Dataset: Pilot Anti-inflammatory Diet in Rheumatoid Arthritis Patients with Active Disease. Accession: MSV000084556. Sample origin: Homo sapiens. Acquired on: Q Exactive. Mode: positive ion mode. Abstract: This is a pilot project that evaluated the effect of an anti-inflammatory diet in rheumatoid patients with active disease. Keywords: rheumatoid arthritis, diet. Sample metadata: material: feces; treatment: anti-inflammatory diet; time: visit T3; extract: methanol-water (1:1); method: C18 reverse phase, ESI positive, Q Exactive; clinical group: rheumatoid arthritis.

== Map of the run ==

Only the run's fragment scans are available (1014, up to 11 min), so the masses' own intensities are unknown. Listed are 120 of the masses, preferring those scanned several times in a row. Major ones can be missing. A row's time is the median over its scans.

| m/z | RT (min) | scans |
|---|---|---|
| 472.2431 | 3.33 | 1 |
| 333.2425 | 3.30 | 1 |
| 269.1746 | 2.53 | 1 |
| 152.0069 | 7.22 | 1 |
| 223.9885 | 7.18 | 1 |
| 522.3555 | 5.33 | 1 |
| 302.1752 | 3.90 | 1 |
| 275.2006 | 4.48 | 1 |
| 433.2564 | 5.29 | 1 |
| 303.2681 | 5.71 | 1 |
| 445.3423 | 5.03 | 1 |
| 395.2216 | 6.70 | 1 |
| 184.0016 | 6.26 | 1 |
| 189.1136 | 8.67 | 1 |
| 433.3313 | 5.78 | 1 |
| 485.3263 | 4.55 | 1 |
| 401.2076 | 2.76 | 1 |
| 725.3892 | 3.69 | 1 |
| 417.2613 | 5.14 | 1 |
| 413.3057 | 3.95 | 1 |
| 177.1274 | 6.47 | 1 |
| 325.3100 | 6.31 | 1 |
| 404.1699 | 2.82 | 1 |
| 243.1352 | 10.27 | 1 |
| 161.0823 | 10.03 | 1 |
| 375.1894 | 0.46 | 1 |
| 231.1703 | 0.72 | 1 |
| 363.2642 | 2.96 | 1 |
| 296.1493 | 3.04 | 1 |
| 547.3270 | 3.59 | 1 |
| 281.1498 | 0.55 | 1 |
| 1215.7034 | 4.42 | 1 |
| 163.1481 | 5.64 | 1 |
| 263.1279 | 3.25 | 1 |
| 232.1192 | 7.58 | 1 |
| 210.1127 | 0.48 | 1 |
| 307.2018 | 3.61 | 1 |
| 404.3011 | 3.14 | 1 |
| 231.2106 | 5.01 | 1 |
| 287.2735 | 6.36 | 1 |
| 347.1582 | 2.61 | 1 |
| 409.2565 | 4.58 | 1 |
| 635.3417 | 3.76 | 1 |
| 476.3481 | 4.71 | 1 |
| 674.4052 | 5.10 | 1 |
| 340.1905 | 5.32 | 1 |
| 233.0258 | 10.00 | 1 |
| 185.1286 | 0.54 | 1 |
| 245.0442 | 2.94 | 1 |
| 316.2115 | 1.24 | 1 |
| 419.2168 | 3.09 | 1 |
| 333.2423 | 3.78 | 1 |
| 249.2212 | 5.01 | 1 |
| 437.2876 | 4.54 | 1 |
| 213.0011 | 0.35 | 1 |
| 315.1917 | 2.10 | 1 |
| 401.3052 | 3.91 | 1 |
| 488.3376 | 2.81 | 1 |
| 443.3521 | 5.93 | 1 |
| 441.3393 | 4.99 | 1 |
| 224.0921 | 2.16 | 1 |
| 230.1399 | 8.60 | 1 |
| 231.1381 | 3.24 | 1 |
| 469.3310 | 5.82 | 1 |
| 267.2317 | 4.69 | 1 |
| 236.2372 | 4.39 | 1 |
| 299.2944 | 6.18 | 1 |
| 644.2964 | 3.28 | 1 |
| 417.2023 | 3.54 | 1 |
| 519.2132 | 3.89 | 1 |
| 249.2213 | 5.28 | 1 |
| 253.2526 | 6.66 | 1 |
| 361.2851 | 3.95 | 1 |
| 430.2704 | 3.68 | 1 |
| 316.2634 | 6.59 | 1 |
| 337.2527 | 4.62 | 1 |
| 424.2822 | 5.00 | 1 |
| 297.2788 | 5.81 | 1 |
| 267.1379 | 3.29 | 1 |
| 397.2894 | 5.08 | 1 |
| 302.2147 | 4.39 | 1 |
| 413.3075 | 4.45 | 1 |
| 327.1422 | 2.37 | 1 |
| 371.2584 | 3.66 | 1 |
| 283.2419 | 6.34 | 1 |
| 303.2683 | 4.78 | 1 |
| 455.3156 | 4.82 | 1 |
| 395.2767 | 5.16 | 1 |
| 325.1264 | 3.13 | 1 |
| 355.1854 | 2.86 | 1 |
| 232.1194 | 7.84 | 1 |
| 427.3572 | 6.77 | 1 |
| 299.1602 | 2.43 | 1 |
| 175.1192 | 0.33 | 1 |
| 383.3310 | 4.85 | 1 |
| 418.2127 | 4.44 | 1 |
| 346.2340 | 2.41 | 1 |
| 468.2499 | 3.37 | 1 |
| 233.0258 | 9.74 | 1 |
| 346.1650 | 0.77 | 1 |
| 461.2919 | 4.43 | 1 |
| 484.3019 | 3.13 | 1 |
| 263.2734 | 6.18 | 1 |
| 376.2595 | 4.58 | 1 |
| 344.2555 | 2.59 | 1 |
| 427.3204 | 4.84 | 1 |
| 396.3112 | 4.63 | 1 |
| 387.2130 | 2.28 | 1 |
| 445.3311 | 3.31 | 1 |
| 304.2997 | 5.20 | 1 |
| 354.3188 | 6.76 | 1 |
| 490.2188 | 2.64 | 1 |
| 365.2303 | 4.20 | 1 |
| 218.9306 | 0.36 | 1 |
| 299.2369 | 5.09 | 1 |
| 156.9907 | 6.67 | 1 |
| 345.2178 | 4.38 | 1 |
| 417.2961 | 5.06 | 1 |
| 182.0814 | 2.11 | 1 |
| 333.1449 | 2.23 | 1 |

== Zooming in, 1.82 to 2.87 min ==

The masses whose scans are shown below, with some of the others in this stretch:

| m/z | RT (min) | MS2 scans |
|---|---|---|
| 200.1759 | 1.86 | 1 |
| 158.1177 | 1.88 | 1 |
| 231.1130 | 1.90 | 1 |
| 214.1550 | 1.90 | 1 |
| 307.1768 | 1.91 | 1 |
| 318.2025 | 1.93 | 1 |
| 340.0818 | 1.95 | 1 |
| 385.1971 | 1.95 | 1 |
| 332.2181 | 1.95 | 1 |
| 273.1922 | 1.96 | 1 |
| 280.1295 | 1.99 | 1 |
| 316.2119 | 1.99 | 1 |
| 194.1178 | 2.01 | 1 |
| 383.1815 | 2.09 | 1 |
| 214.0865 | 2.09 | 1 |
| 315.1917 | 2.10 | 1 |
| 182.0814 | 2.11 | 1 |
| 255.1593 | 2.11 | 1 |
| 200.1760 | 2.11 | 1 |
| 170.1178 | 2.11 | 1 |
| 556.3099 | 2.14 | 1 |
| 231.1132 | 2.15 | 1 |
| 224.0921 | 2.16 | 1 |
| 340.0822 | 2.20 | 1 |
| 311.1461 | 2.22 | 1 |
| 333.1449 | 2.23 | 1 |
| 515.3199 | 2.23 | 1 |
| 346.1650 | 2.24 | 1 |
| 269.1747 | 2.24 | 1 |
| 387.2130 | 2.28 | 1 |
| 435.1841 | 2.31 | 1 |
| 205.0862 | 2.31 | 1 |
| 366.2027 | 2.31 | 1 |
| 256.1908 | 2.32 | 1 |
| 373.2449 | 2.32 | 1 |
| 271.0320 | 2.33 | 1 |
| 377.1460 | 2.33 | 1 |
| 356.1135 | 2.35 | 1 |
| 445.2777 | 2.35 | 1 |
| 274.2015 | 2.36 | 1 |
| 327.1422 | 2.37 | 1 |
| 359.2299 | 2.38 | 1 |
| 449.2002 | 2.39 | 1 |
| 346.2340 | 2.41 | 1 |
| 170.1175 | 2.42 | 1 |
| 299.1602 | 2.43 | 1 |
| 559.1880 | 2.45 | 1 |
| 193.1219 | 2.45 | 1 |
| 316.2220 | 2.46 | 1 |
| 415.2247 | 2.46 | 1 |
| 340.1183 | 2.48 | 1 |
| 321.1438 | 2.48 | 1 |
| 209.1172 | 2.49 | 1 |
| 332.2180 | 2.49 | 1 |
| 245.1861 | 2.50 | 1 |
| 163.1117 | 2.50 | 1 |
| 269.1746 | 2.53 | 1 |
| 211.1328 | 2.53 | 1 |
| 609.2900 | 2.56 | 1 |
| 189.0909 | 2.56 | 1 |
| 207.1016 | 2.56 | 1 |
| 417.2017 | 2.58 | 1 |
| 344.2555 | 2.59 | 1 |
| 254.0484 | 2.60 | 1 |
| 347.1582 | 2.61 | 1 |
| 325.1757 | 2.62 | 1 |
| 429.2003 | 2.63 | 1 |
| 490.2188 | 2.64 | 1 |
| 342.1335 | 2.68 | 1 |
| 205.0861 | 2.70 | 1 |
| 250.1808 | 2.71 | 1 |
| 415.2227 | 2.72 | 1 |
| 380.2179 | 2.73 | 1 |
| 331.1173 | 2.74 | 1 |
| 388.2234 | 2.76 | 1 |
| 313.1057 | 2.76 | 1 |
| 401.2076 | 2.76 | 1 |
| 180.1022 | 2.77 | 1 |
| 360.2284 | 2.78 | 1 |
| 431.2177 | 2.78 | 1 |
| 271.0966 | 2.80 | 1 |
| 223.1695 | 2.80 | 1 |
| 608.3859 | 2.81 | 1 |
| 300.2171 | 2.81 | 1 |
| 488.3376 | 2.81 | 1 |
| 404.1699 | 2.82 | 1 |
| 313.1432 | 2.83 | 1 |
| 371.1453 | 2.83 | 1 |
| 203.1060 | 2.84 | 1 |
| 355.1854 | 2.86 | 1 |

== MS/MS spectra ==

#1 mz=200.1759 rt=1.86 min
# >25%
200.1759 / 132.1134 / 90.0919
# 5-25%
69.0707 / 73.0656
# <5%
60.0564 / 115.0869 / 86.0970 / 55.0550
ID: Ion C10H22N3O+, likely [M+H]+ of C10H21N3O; structure open.
Possible structures for C10H21N3O [M+H]+ (probability): CC(C)=CCNC(=N)NCCCCO (in silico): 0.13; CC(C)=CCN(CCCCO)C(=N)N (in silico): 0.03; something else: 0.84
Assigned peaks: m/z 69.0707 C5H9+; m/z 73.0656 C4H9O+; m/z 90.0919 C4H12NO+; m/z 132.1134 C5H14N3O+ (C5H8 lost); m/z 200.1759 C10H22N3O+ precursor

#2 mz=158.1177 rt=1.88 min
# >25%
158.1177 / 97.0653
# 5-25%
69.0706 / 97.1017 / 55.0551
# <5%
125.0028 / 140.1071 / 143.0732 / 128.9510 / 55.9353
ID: Ion formula C8H16NO2+; adduct and structure open.
Assigned peaks: m/z 55.0551 C4H7+; m/z 69.0706 C5H9+ (C3H7NO2 lost); m/z 97.0653 C6H9O+ (C2H7NO lost); m/z 97.1017 C7H13+ (CH3NO2 lost); m/z 140.1071 C8H14NO+ (H2O lost); m/z 158.1177 C8H16NO2+ precursor

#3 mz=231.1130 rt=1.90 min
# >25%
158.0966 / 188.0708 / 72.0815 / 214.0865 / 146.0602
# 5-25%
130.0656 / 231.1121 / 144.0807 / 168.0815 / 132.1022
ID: Neutral formula C13H14N2O2 ([M+H]+); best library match Tetrahydroharman-3-carboxylic acid, SMILES CC1NC(C(=O)O)Cc2c1[nH]c1ccccc21. (Alkaloids and derivatives / Harmala alkaloids).
Assigned peaks: m/z 130.0656 C9H8N+ indolylmethyl (quinolinium); m/z 144.0807 C10H10N+ (C3H5NO2 lost); m/z 146.0602 C9H8NO+ (C4H7NO lost); m/z 158.0966 C11H12N+ (C2H3NO2 lost); m/z 168.0815 C12H10N+ (CH5NO2 lost); m/z 188.0708 C11H10NO2+ (C2H5N lost); m/z 214.0865 C13H12NO2+ (NH3 lost); m/z 231.1121 C13H15N2O2+ precursor

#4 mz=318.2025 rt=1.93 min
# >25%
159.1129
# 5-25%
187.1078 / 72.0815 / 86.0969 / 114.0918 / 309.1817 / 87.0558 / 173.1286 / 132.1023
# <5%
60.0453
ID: Ion C14H28N3O5+, likely [M+H]+ of C14H27N3O5; structure open. Class: Carboxylic acids and derivatives.
Possible structures for C14H27N3O5 [M+H]+ (probability): Ser-Val-Leu, CC(C)CC(NC(=O)C(NC(=O)C(N)CO)C(C)C)C(=O)O: 0.15; Ser-Val-Ile, CCC(C)C(NC(=O)C(NC(=O)C(N)CO)C(C)C)C(=O)O: 0.12; something else: 0.73
Assigned peaks: m/z 60.0453 C2H6NO+; m/z 72.0815 C4H10N+; m/z 86.0969 C5H12N+; m/z 87.0558 C3H7N2O+; m/z 114.0918 C6H12NO+; m/z 132.1023 C6H14NO2+; m/z 159.1129 C7H15N2O2+; m/z 173.1286 C8H17N2O2+; m/z 187.1078 C8H15N2O3+

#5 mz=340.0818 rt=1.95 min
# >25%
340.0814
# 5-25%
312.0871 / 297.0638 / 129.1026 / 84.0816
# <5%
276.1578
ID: Best ion formula, uncertain: C18H14NO6+.
Possible structures for C18H13NO6 [M+H]+ (probability): 5-(5,7-dimethoxy-4-oxochromen-2-yl)-3H-1,3-benzoxazol-2-one, COc1cc(OC)c2c(=O)cc(-c3ccc4oc(=O)[nH]c4c3)oc2c1: 0.13; something else: 0.87
Assigned peaks: m/z 297.0638 C16H11NO5+•; m/z 312.0871 C17H14NO5+ (CO lost); m/z 340.0814 C18H14NO6+ precursor

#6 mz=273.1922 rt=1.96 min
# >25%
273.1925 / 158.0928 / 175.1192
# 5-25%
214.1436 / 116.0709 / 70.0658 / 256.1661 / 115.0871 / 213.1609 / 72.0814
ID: Ion C12H25N4O3+, likely [M+H]+ of C12H24N4O3; structure open. Class: Carboxylic acids and derivatives.
Assigned peaks: m/z 70.0658 C4H8N+; m/z 72.0814 C4H10N+; m/z 115.0871 C5H11N2O+; m/z 116.0709 C5H10NO2+; m/z 158.0928 C6H12N3O2+; m/z 175.1192 C6H15N4O2+ (C6H10O lost); m/z 213.1609 C11H21N2O2+ (CH4N2O lost); m/z 214.1436 C11H20NO3+ (CH5N3 lost); m/z 256.1661 C12H22N3O3+ (NH3 lost); m/z 273.1925 C12H25N4O3+ precursor

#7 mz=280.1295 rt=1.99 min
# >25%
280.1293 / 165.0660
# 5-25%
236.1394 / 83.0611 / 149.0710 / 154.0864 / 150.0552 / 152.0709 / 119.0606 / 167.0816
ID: Formula only (level 4): C13H17N3O4, [M+H]+.
Assigned peaks: m/z 83.0611 C4H7N2+; m/z 119.0606 C7H7N2+; m/z 149.0710 C8H9N2O+; m/z 150.0552 C8H8NO2+; m/z 152.0709 C8H10NO2+; m/z 154.0864 C8H12NO2+; m/z 165.0660 C8H9N2O2+; m/z 167.0816 C8H11N2O2+; m/z 236.1394 C12H18N3O2+ (CO2 lost); m/z 280.1293 C13H18N3O4+ precursor

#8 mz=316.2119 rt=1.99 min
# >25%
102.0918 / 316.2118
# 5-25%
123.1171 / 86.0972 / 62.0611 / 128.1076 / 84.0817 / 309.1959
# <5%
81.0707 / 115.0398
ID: Ion C16H30NO5+, likely [M+H]+ of C16H29NO5; structure open. Class: Fatty Acyls.
Possible structures for C16H29NO5 [M+H]+ (probability): COC(=O)CCC(=O)OCCN1C(C)(C)CC(O)CC1(C)C: 0.10; CC1(C)CC(OC(=O)CCCC(=O)O)CC(C)(C)N1CCO (in silico): 0.04; COC(=O)CCC(=O)OC1CC(C)(C)N(CCO)C(C)(C)C1 (in silico): 0.04; something else: 0.82
Assigned peaks: m/z 62.0611 C2H8NO+; m/z 81.0707 C6H9+; m/z 84.0817 C5H10N+; m/z 86.0972 C5H12N+; m/z 102.0918 C5H12NO+; m/z 115.0398 C5H7O3+; m/z 123.1171 C9H15+; m/z 128.1076 C7H14NO+; m/z 316.2118 C16H30NO5+ precursor

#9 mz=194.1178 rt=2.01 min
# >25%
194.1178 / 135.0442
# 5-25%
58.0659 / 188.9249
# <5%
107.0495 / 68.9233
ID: [M]+ of C11H16NO2; best candidate, uncertain: (4-carboxyphenyl)methyl-trimethylazanium, C[N+](C)(C)Cc1ccc(C(=O)O)cc1.
Possible structures for C11H16NO2 [M]+ (probability): (4-carboxyphenyl)methyl-trimethylazanium, C[N+](C)(C)Cc1ccc(C(=O)O)cc1: 0.57; (3-carboxyphenyl)methyl-trimethylazanium, C[N+](C)(C)Cc1cccc(C(=O)O)c1: 0.06; something else: 0.37
Assigned peaks: m/z 58.0659 C3H8N+; m/z 107.0495 C7H7O+ (C4H9NO lost); m/z 135.0442 C8H7O2+ (C3H9N lost); m/z 194.1178 C11H16NO2+ precursor

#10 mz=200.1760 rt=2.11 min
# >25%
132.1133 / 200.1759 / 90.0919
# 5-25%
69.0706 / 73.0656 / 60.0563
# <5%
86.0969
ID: Ion C10H22N3O+, likely [M+H]+ of C10H21N3O; structure open. Class: Organonitrogen compounds.
Possible structures for C10H21N3O [M+H]+ (probability): CC(C)=CCNC(=N)NCCCCO (in silico): 0.13; CC(C)=CCN(CCCCO)C(=N)N (in silico): 0.03; something else: 0.84
Assigned peaks: m/z 69.0706 C5H9+; m/z 73.0656 C4H9O+; m/z 90.0919 C4H12NO+; m/z 132.1133 C5H14N3O+ (C5H8 lost); m/z 200.1759 C10H22N3O+ precursor

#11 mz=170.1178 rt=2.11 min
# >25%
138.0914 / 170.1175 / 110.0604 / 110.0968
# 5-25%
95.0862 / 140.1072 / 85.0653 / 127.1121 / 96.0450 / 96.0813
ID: Ion formula C9H16NO2+; adduct and structure open.
Assigned peaks: m/z 85.0653 C5H9O+ (C4H7NO lost); m/z 95.0862 C7H11+ (C2H5NO2 lost); m/z 96.0450 C5H6NO+ (C4H10O lost); m/z 96.0813 C6H10N+ (C3H6O2 lost); m/z 110.0604 C6H8NO+ (C3H8O lost); m/z 110.0968 C7H12N+ (C2H4O2 lost); m/z 127.1121 C8H15O+ (HNCO lost); m/z 138.0914 C8H12NO+ (CH4O lost); m/z 140.1072 C8H14NO+ (CH2O lost); m/z 170.1175 C9H16NO2+ precursor

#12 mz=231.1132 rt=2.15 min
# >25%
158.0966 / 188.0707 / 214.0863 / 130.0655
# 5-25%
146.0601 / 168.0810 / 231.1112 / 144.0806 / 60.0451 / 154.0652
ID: Level 2: Tetrahydroharman-3-carboxylic acid | C13H14N2O2 | [M+H]+ | CC1NC(C(=O)O)Cc2c1[nH]c1ccccc21. (Alkaloids and derivatives / Harmala alkaloids).
Assigned peaks: m/z 130.0655 C9H8N+ indolylmethyl (quinolinium); m/z 144.0806 C10H10N+ (C3H5NO2 lost); m/z 146.0601 C9H8NO+ (C4H7NO lost); m/z 154.0652 C11H8N+ (C2H7NO2 lost); m/z 158.0966 C11H12N+ (C2H3NO2 lost); m/z 168.0810 C12H10N+ (CH5NO2 lost); m/z 188.0707 C11H10NO2+ (C2H5N lost); m/z 214.0863 C13H12NO2+ (NH3 lost); m/z 231.1112 C13H15N2O2+ precursor

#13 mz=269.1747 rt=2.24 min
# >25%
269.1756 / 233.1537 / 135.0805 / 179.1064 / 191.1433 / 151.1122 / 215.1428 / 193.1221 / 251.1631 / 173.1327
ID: Ion C15H25O4+, likely [M+H]+ of C15H24O4; structure open.
Possible structures for C15H24O4 [M+H]+ (probability): Deoxydihydro-artemisinin, CC1CCC2C(C)C(O)OC3OC4(C)CCC1C32O4: 0.10; CC1CCC2C(C)COC3OC4(C)CCC1C32OO4: 0.03; something else: 0.87
Assigned peaks: m/z 135.0805 C9H11O+; m/z 151.1122 C10H15O+; m/z 173.1327 C13H17+; m/z 179.1064 C11H15O2+ (C4H10O2 lost); m/z 191.1433 C13H19O+ (C2H6O3 lost); m/z 193.1221 C12H17O2+ (C3H8O2 lost); m/z 215.1428 C15H19O+ (3 H2O lost); m/z 233.1537 C15H21O2+ (2 H2O lost); m/z 269.1756 C15H25O4+ precursor

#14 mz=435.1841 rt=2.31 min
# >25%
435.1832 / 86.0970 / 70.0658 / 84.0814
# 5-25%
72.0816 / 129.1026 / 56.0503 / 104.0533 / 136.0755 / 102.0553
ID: Fragments with one fitting formula: 136.0755 C8H10NO+, 129.1026 C6H13N2O+, 102.0553 C4H8NO2+, 86.0970 C5H12N+, 84.0814 C5H10N+, 70.0658 C4H8N+. Commonly read as 136.0755 (tyrosine immonium), 86.0970 (leucine or isoleucine immonium), 84.0814 (lysine or pipecolate immonium), though other structures fit. No confident formula. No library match.

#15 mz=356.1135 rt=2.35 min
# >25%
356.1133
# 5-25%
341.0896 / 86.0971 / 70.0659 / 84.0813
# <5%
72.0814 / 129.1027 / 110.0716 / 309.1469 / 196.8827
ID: Fragments with one fitting formula: 129.1027 C6H13N2O+, 110.0716 C5H8N3+, 86.0971 C5H12N+, 84.0813 C5H10N+, 72.0814 C4H10N+. Commonly read as 110.0716 (histidine immonium), 86.0971 (leucine or isoleucine immonium), 84.0813 (lysine or pipecolate immonium), though other structures fit. No confident formula. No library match.

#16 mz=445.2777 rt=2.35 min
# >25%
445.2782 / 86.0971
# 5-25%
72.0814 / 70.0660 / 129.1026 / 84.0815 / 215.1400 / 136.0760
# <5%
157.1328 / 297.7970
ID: Fragments with one fitting formula: 136.0760 C8H10NO+, 129.1026 C6H13N2O+, 86.0971 C5H12N+, 84.0815 C5H10N+, 72.0814 C4H10N+. Commonly read as 86.0971 (leucine or isoleucine immonium), 84.0815 (lysine or pipecolate immonium), though other structures fit. No confident formula. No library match.

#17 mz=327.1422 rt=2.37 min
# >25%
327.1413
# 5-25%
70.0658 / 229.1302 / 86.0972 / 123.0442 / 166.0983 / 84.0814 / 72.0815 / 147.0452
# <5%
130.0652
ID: Fragments with one fitting formula: 166.0983 C8H12N3O+, 130.0652 C9H8N+, 123.0442 C7H7O2+, 86.0972 C5H12N+, 84.0814 C5H10N+, 72.0815 C4H10N+, 70.0658 C4H8N+. Commonly read as 130.0652 (indole methylene), 86.0972 (leucine or isoleucine immonium), 84.0814 (lysine or pipecolate immonium), though other structures fit. No confident formula. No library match.

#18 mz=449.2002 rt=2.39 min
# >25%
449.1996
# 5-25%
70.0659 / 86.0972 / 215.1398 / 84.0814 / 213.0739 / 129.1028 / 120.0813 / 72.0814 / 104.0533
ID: Fragments with one fitting formula: 129.1028 C6H13N2O+, 120.0813 C8H10N+, 86.0972 C5H12N+, 84.0814 C5H10N+, 72.0814 C4H10N+, 70.0659 C4H8N+. Commonly read as 120.0813 (phenylalanine immonium), 86.0972 (leucine or isoleucine immonium), 84.0814 (lysine or pipecolate immonium), though other structures fit. No confident formula. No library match.

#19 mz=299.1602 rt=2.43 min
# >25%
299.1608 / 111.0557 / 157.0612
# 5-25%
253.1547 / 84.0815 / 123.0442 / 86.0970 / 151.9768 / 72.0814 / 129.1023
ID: Best ion formula, uncertain: C14H23N2O5+.
Assigned peaks: m/z 72.0814 C4H10N+; m/z 84.0815 C5H10N+; m/z 86.0970 C5H12N+; m/z 111.0557 C5H7N2O+; m/z 123.0442 C7H7O2+; m/z 129.1023 C6H13N2O+; m/z 157.0612 C6H9N2O3+; m/z 253.1547 C13H21N2O3+ (CH2O2 lost); m/z 299.1608 C14H23N2O5+ precursor

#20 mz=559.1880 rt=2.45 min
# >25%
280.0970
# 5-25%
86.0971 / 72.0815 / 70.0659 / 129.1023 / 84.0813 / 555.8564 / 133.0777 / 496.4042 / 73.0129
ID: Possibly a dimer of the ion at 280.0970. Fragments with one fitting formula: 129.1023 C6H13N2O+, 86.0971 C5H12N+, 84.0813 C5H10N+, 72.0815 C4H10N+. Commonly read as 86.0971 (leucine or isoleucine immonium), though other structures fit. No confident formula. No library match.

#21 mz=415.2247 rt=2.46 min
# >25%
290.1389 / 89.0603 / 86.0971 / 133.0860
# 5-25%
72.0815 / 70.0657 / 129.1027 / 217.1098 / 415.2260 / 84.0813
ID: Fragments with one fitting formula: 133.0860 C6H13O3+, 129.1027 C6H13N2O+, 89.0603 C4H9O2+, 86.0971 C5H12N+, 84.0813 C5H10N+, 72.0815 C4H10N+, 70.0657 C4H8N+. Commonly read as 133.0860 (polyethylene glycol unit), 89.0603 (polyethylene glycol unit), 86.0971 (leucine or isoleucine immonium), though other structures fit. No confident formula. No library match.

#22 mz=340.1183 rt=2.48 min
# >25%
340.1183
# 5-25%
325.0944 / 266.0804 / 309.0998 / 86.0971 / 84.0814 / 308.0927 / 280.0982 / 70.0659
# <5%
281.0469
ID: Best ion formula, uncertain: C19H18NO5+.
Assigned peaks: m/z 70.0659 C4H8N+; m/z 84.0814 C5H10N+; m/z 280.0982 C17H14NO3+ (C2H4O2 lost); m/z 308.0927 C18H14NO4+ (CH4O lost); m/z 309.0998 C18H15NO4+•; m/z 325.0944 C18H15NO5+•; m/z 340.1183 C19H18NO5+ precursor

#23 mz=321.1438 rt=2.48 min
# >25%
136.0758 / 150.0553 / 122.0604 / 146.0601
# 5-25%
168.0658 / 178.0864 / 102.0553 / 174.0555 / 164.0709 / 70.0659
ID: Best ion formula, uncertain: C16H21N2O5+.
Possible structures for C16H20N2O5 [M+H]+ (probability): CC1=C(O)C(=CO)C(CO)=CN1Cc1cnc(C)c(O)c1CO: 0.07; Cc1ncc(Cc2nc(C)c(O)c(CO)c2CO)c(CO)c1O: 0.04; Cc1ncc(CO)c(Cc2nc(C)c(O)c(CO)c2CO)c1O: 0.04; CC1=C(O)C(=CO)C(CO)=CN1Cc1c(CO)cnc(C)c1O: 0.03; something else: 0.82
Assigned peaks: m/z 70.0659 C4H8N+; m/z 102.0553 C4H8NO2+; m/z 122.0604 C7H8NO+; m/z 136.0758 C8H10NO+; m/z 146.0601 C9H8NO+; m/z 150.0553 C8H8NO2+; m/z 164.0709 C9H10NO2+; m/z 168.0658 C8H10NO3+; m/z 174.0555 C10H8NO2+; m/z 178.0864 C10H12NO2+

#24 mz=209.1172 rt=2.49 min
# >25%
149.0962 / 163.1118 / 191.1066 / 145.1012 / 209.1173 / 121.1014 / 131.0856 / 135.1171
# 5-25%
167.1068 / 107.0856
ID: [M+H-H2O]+ of C12H18O4; a weak lead is 12-hydroxyjasmonic acid, O=C(O)CC1CCC(=O)C1CC=CCCO or something close to it.
Possible structures for C12H18O4 [M+H-H2O]+ (probability): 12-hydroxyjasmonic acid, O=C(O)CC1CCC(=O)C1CC=CCCO: 0.22; 4'-hydroxyjasmonic acid, CC(O)C=CCC1C(=O)CCC1CC(=O)O: 0.06; something else: 0.72
Assigned peaks: m/z 107.0856 C8H11+; m/z 121.1014 C9H13+ (C3H4O3 lost); m/z 131.0856 C10H11+ (C2H6O3 lost); m/z 135.1171 C10H15+ (C2H2O3 lost); m/z 145.1012 C11H13+ (CH2O2 + H2O lost); m/z 149.0962 C10H13O+ (C2H4O2 lost); m/z 163.1118 C11H15O+ (CH2O2 lost); m/z 167.1068 C10H15O2+ (C2H2O lost); m/z 191.1066 C12H15O2+ (H2O lost); m/z 209.1173 C12H17O3+ precursor

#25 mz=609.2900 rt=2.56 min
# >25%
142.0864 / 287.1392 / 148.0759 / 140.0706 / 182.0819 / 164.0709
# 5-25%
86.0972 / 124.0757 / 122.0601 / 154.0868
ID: Fragments with one fitting formula: 154.0868 C8H12NO2+, 142.0864 C7H12NO2+, 140.0706 C7H10NO2+, 124.0757 C7H10NO+, 122.0601 C7H8NO+, 86.0972 C5H12N+. Commonly read as 86.0972 (leucine or isoleucine immonium), though other structures fit. No confident formula. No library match.

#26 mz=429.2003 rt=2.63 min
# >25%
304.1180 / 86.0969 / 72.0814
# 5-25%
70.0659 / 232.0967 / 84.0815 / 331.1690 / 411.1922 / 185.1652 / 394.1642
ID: Fragments with one fitting formula: 86.0969 C5H12N+, 84.0815 C5H10N+, 72.0814 C4H10N+. Commonly read as 86.0969 (leucine or isoleucine immonium), though other structures fit. No confident formula. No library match.

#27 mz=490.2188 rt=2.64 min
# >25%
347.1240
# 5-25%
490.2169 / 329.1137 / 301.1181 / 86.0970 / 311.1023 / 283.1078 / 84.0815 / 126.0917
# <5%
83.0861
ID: Fragments with one fitting formula: 126.0917 C7H12NO+, 86.0970 C5H12N+, 84.0815 C5H10N+. No confident formula. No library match.

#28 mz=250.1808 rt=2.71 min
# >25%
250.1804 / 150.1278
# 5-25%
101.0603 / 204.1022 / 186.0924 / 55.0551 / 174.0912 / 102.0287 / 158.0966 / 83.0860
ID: Best ion formula, uncertain: C15H24NO2+. This scan alone may not settle the call.
Assigned peaks: m/z 55.0551 C4H7+; m/z 83.0860 C6H11+; m/z 101.0603 C5H9O2+; m/z 150.1278 C10H16N+; m/z 250.1804 C15H24NO2+ precursor

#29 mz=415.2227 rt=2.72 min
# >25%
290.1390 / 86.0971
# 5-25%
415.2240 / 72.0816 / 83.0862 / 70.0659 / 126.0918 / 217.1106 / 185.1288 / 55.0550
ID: Candidate ion formulas, none certain: C23H31N2O5+ 0.62. Top candidate: [M+H]+ of C23H30N2O5. Assuming C23H31N2O5+: assigned ions: 290.1390 C16H20NO4+, 185.1288 C9H17N2O2+, 126.0918 C7H12NO+, 86.0971 C5H12N+, 83.0862 C6H11+, 72.0816 C4H10N+, 70.0659 C4H8N+, 55.0550 C4H7+. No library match.

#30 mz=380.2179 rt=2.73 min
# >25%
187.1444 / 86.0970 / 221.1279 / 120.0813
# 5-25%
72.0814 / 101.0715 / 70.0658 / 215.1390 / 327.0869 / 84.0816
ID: Ion C19H30N3O5+, likely [M+H]+ of C19H29N3O5; structure open.
Possible structures for C19H29N3O5 [M+H]+ (probability): Thr-Phe-Ile, CCC(C)C(NC(=O)C(Cc1ccccc1)NC(=O)C(N)C(C)O)C(=O)O: 0.16; Thr-Phe-Leu, CC(C)CC(NC(=O)C(Cc1ccccc1)NC(=O)C(N)C(C)O)C(=O)O: 0.05; something else: 0.79
Assigned peaks: m/z 70.0658 C4H8N+; m/z 72.0814 C4H10N+; m/z 84.0816 C5H10N+; m/z 86.0970 C5H12N+; m/z 101.0715 C4H9N2O+; m/z 120.0813 C8H10N+; m/z 187.1444 C9H19N2O2+; m/z 215.1390 C10H19N2O3+

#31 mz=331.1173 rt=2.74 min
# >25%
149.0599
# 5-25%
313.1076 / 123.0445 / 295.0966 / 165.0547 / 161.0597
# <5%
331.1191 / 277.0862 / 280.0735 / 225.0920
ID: Ion C18H19O6+, likely [M+H]+ of C18H18O6; structure open. Class: Furanoid lignans.
Possible structures for C18H18O6 [M+H]+ (probability): 3,4-bis[(3,4-dihydroxyphenyl)methyl]oxolan-2-one, O=C1OCC(Cc2ccc(O)c(O)c2)C1Cc1ccc(O)c(O)c1: 0.13; O=C1OCC(Cc2cc(O)cc(O)c2)C1Cc1cc(O)cc(O)c1 (in silico): 0.06; something else: 0.81
Assigned peaks: m/z 123.0445 C7H7O2+; m/z 149.0599 C9H9O2+; m/z 161.0597 C10H9O2+; m/z 165.0547 C9H9O3+; m/z 295.0966 C18H15O4+ (2 H2O lost); m/z 313.1076 C18H17O5+ (H2O lost); m/z 331.1191 C18H19O6+ precursor

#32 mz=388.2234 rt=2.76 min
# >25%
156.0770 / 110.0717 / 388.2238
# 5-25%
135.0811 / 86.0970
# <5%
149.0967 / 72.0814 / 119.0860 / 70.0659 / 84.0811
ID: Best ion formula, uncertain: C21H30N3O4+.
Assigned peaks: m/z 86.0970 C5H12N+; m/z 110.0717 C5H8N3+; m/z 135.0811 C9H11O+; m/z 149.0967 C10H13O+; m/z 156.0770 C6H10N3O2+; m/z 388.2238 C21H30N3O4+ precursor

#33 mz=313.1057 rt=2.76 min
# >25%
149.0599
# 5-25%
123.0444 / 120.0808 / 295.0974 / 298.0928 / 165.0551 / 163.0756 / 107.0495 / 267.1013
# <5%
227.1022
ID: Comes out with scan 31, and the two masses fit one molecule, C18H18O6, as [M+H]+ there and [M+H-H2O]+ here. Going by this scan only: Fragments with one fitting formula: 123.0444 C7H7O2+, 120.0808 C8H10N+, 107.0495 C7H7O+. Commonly read as 120.0808 (phenylalanine immonium), though other structures fit. No confident formula. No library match.

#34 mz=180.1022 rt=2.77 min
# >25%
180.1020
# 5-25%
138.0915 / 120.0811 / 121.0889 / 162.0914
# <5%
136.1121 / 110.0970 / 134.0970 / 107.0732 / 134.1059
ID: Ion formula C10H14NO2+; adduct and structure open. May be an in-source fragment.
Assigned peaks: m/z 110.0970 C7H12N+ (C3H2O2 lost); m/z 120.0811 C8H10N+ (C2H4O2 lost); m/z 121.0889 C8H11N+•; m/z 134.0970 C9H12N+ (CH2O2 lost); m/z 136.1121 C9H14N+ (CO2 lost); m/z 138.0915 C8H12NO+ (C2H2O lost); m/z 162.0914 C10H12NO+ (H2O lost); m/z 180.1020 C10H14NO2+ precursor

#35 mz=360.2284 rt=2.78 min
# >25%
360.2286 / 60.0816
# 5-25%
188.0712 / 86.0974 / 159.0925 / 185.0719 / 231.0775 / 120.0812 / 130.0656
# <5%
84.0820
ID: Ion C20H30N3O3+, likely [M]+ of C20H30N3O3; structure open. Class: Carboxylic acids and derivatives.
Assigned peaks: m/z 60.0816 C3H10N+; m/z 86.0974 C5H12N+; m/z 120.0812 C8H10N+; m/z 130.0656 C9H8N+; m/z 159.0925 C10H11N2+; m/z 185.0719 C11H9N2O+; m/z 188.0712 C11H10NO2+; m/z 231.0775 C12H11N2O3+; m/z 360.2286 C20H30N3O3+ precursor

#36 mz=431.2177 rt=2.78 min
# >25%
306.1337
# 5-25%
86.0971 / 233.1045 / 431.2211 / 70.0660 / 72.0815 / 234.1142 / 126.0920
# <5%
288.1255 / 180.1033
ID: Fragments with one fitting formula: 126.0920 C7H12NO+, 86.0971 C5H12N+, 72.0815 C4H10N+. Commonly read as 86.0971 (leucine or isoleucine immonium), though other structures fit. No confident formula. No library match.

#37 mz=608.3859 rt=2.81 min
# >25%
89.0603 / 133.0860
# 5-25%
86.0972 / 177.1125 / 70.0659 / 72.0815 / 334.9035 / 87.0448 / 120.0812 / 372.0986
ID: Likely HO-PEG13-OH, OCCOCCOCCOCCOCCOCCOCCOCCOCCOCCOCCOCCOCCO (C26H54O14, [M+NH4]+). Class: Organooxygen compounds.
Possible structures for C26H54O14 [M+NH4]+ (probability): HO-PEG13-OH, OCCOCCOCCOCCOCCOCCOCCOCCOCCOCCOCCOCCOCCO: 0.84; something else: 0.16
Assigned peaks: m/z 87.0448 C4H7O2+; m/z 89.0603 C4H9O2+ (*CCOCCO); m/z 133.0860 C6H13O3+ (*CCOCCOCCO); m/z 177.1125 C8H17O4+ (*CCOCCOCCOCCO)

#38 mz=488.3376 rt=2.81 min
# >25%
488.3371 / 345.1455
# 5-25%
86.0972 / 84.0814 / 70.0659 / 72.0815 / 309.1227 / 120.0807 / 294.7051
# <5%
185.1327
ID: Fragments with one fitting formula: 120.0807 C8H10N+, 86.0972 C5H12N+, 84.0814 C5H10N+, 72.0815 C4H10N+, 70.0659 C4H8N+. Commonly read as 120.0807 (phenylalanine immonium), 86.0972 (leucine or isoleucine immonium), 84.0814 (lysine or pipecolate immonium), though other structures fit. No confident formula. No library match.

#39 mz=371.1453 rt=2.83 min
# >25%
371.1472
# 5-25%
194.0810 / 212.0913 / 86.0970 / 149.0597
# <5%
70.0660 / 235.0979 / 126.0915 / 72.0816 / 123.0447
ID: Fragments with one fitting formula: 126.0915 C7H12NO+, 123.0447 C7H7O2+, 86.0970 C5H12N+. Commonly read as 86.0970 (leucine or isoleucine immonium), though other structures fit. No confident formula. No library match.

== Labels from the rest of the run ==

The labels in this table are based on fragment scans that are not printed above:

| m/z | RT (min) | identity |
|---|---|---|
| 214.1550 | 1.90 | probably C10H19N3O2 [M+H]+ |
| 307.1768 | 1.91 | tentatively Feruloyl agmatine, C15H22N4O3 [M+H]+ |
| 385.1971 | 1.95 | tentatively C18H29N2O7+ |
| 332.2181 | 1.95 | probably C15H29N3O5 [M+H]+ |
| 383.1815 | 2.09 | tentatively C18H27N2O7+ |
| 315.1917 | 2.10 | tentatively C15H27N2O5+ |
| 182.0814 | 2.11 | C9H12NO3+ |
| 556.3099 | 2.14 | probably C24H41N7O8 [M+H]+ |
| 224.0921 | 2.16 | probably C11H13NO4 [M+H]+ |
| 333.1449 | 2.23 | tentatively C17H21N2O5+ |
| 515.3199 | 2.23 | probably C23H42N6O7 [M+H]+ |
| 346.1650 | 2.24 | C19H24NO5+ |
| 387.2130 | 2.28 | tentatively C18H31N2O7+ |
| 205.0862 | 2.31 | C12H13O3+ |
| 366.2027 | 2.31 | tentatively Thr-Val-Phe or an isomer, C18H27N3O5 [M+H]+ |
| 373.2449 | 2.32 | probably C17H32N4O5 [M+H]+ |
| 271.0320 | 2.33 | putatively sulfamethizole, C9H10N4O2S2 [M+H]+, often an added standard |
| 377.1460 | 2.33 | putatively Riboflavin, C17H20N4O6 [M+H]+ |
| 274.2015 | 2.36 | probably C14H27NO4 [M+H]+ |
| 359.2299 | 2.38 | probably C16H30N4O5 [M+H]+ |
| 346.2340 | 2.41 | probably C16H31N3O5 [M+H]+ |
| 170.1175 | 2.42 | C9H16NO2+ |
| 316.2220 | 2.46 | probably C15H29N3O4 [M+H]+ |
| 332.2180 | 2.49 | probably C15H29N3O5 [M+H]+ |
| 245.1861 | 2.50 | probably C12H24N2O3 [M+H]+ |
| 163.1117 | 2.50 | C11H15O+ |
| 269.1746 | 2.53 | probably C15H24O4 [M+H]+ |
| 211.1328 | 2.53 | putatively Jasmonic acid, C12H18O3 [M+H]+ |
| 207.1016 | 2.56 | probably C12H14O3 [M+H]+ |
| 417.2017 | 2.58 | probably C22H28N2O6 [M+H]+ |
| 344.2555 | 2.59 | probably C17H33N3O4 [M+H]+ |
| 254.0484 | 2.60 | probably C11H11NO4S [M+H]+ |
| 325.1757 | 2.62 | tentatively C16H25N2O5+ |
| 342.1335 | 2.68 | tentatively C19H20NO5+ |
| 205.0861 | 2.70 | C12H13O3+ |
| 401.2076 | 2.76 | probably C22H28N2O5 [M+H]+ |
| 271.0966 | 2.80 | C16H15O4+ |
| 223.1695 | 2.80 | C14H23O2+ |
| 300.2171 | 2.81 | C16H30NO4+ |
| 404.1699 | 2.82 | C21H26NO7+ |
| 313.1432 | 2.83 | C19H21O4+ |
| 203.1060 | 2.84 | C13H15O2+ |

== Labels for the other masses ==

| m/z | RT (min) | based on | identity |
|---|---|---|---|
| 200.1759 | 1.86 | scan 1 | probably C10H21N3O [M+H]+ |
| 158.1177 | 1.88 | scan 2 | C8H16NO2+ |
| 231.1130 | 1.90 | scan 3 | putatively Tetrahydroharman-3-carboxylic acid, C13H14N2O2 [M+H]+ |
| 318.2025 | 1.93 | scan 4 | probably C14H27N3O5 [M+H]+ |
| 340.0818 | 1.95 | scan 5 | tentatively C18H14NO6+ |
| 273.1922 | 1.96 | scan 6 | probably C12H24N4O3 [M+H]+ |
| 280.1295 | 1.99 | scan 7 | probably C13H17N3O4 [M+H]+ |
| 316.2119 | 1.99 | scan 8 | probably C16H29NO5 [M+H]+ |
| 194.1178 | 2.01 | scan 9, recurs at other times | tentatively (4-carboxyphenyl)methyl-trimethylazanium, C11H16NO2 [M]+, usually a lab contaminant (perhaps background, or a peak's tail) |
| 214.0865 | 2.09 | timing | probably [M+H-NH3]+ of the molecule that gives 231.1132 (putatively Tetrahydroharman-3-carboxylic acid) |
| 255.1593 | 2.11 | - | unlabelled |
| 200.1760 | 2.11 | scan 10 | probably C10H21N3O [M+H]+ |
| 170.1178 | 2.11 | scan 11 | C9H16NO2+ |
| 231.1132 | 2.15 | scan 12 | putatively Tetrahydroharman-3-carboxylic acid, C13H14N2O2 [M+H]+ |
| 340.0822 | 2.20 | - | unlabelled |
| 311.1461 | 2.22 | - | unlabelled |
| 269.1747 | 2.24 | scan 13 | probably C15H24O4 [M+H]+ |
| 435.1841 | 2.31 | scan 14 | unlabelled |
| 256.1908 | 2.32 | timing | probably [M+H-H2O]+ of the molecule that gives 274.2015 (C14H27NO4) |
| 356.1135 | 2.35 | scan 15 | unlabelled |
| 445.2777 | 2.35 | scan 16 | unlabelled |
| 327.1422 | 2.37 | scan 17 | unlabelled |
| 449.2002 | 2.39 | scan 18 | unlabelled |
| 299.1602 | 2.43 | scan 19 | tentatively C14H23N2O5+ |
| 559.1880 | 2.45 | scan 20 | unlabelled |
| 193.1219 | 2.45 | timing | probably [M+H-H2O]+ of the molecule that gives 211.1328 (putatively Jasmonic acid) |
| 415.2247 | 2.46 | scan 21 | unlabelled |
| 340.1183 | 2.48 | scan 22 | tentatively C19H18NO5+ |
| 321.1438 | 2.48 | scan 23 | tentatively C16H21N2O5+ |
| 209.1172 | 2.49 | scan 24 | tentatively 12-hydroxyjasmonic acid or an isomer, C12H18O4 [M+H-H2O]+ |
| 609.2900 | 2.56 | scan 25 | unlabelled |
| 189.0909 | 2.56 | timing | probably [M+H-H2O]+ of the molecule that gives 207.1016 (C12H14O3) |
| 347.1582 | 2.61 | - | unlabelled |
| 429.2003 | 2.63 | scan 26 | unlabelled |
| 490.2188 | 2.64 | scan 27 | unlabelled |
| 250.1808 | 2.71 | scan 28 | tentatively C15H24NO2+ |
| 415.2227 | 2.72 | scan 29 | unlabelled |
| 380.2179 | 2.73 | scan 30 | probably C19H29N3O5 [M+H]+ |
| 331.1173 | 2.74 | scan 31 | probably C18H18O6 [M+H]+ |
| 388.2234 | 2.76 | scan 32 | tentatively C21H30N3O4+ |
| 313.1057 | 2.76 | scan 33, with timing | probably [M+H-H2O]+ of the molecule that gives 331.1173 (C18H18O6) |
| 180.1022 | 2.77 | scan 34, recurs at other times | C10H14NO2+ (perhaps background, or a peak's tail) |
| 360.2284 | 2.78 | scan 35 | probably C20H30N3O3 [M]+ |
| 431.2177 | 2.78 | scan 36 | unlabelled |
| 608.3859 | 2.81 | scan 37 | likely HO-PEG13-OH, C26H54O14 [M+NH4]+, usually a lab contaminant |
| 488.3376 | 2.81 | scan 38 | unlabelled |
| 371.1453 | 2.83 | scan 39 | unlabelled |
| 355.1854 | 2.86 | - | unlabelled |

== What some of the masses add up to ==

- At 2.15 min, 2 masses probably come from one molecule, putatively Tetrahydroharman-3-carboxylic acid (C13H14N2O2): 231.1132 [M+H]+ and 214.0865 [M+H-NH3]+.
- At 2.36 min, 2 masses probably come from one molecule, C14H27NO4: 274.2015 [M+H]+ and 256.1908 [M+H-H2O]+.
- At 2.53 min, 2 masses probably come from one molecule, putatively Jasmonic acid (C12H18O3): 211.1328 [M+H]+ and 193.1219 [M+H-H2O]+.
- At 2.56 min, 2 masses probably come from one molecule, C12H14O3: 207.1016 [M+H]+ and 189.0909 [M+H-H2O]+.
- At 2.74 min, 2 masses probably come from one molecule, C18H18O6: 331.1173 [M+H]+ and 313.1057 [M+H-H2O]+.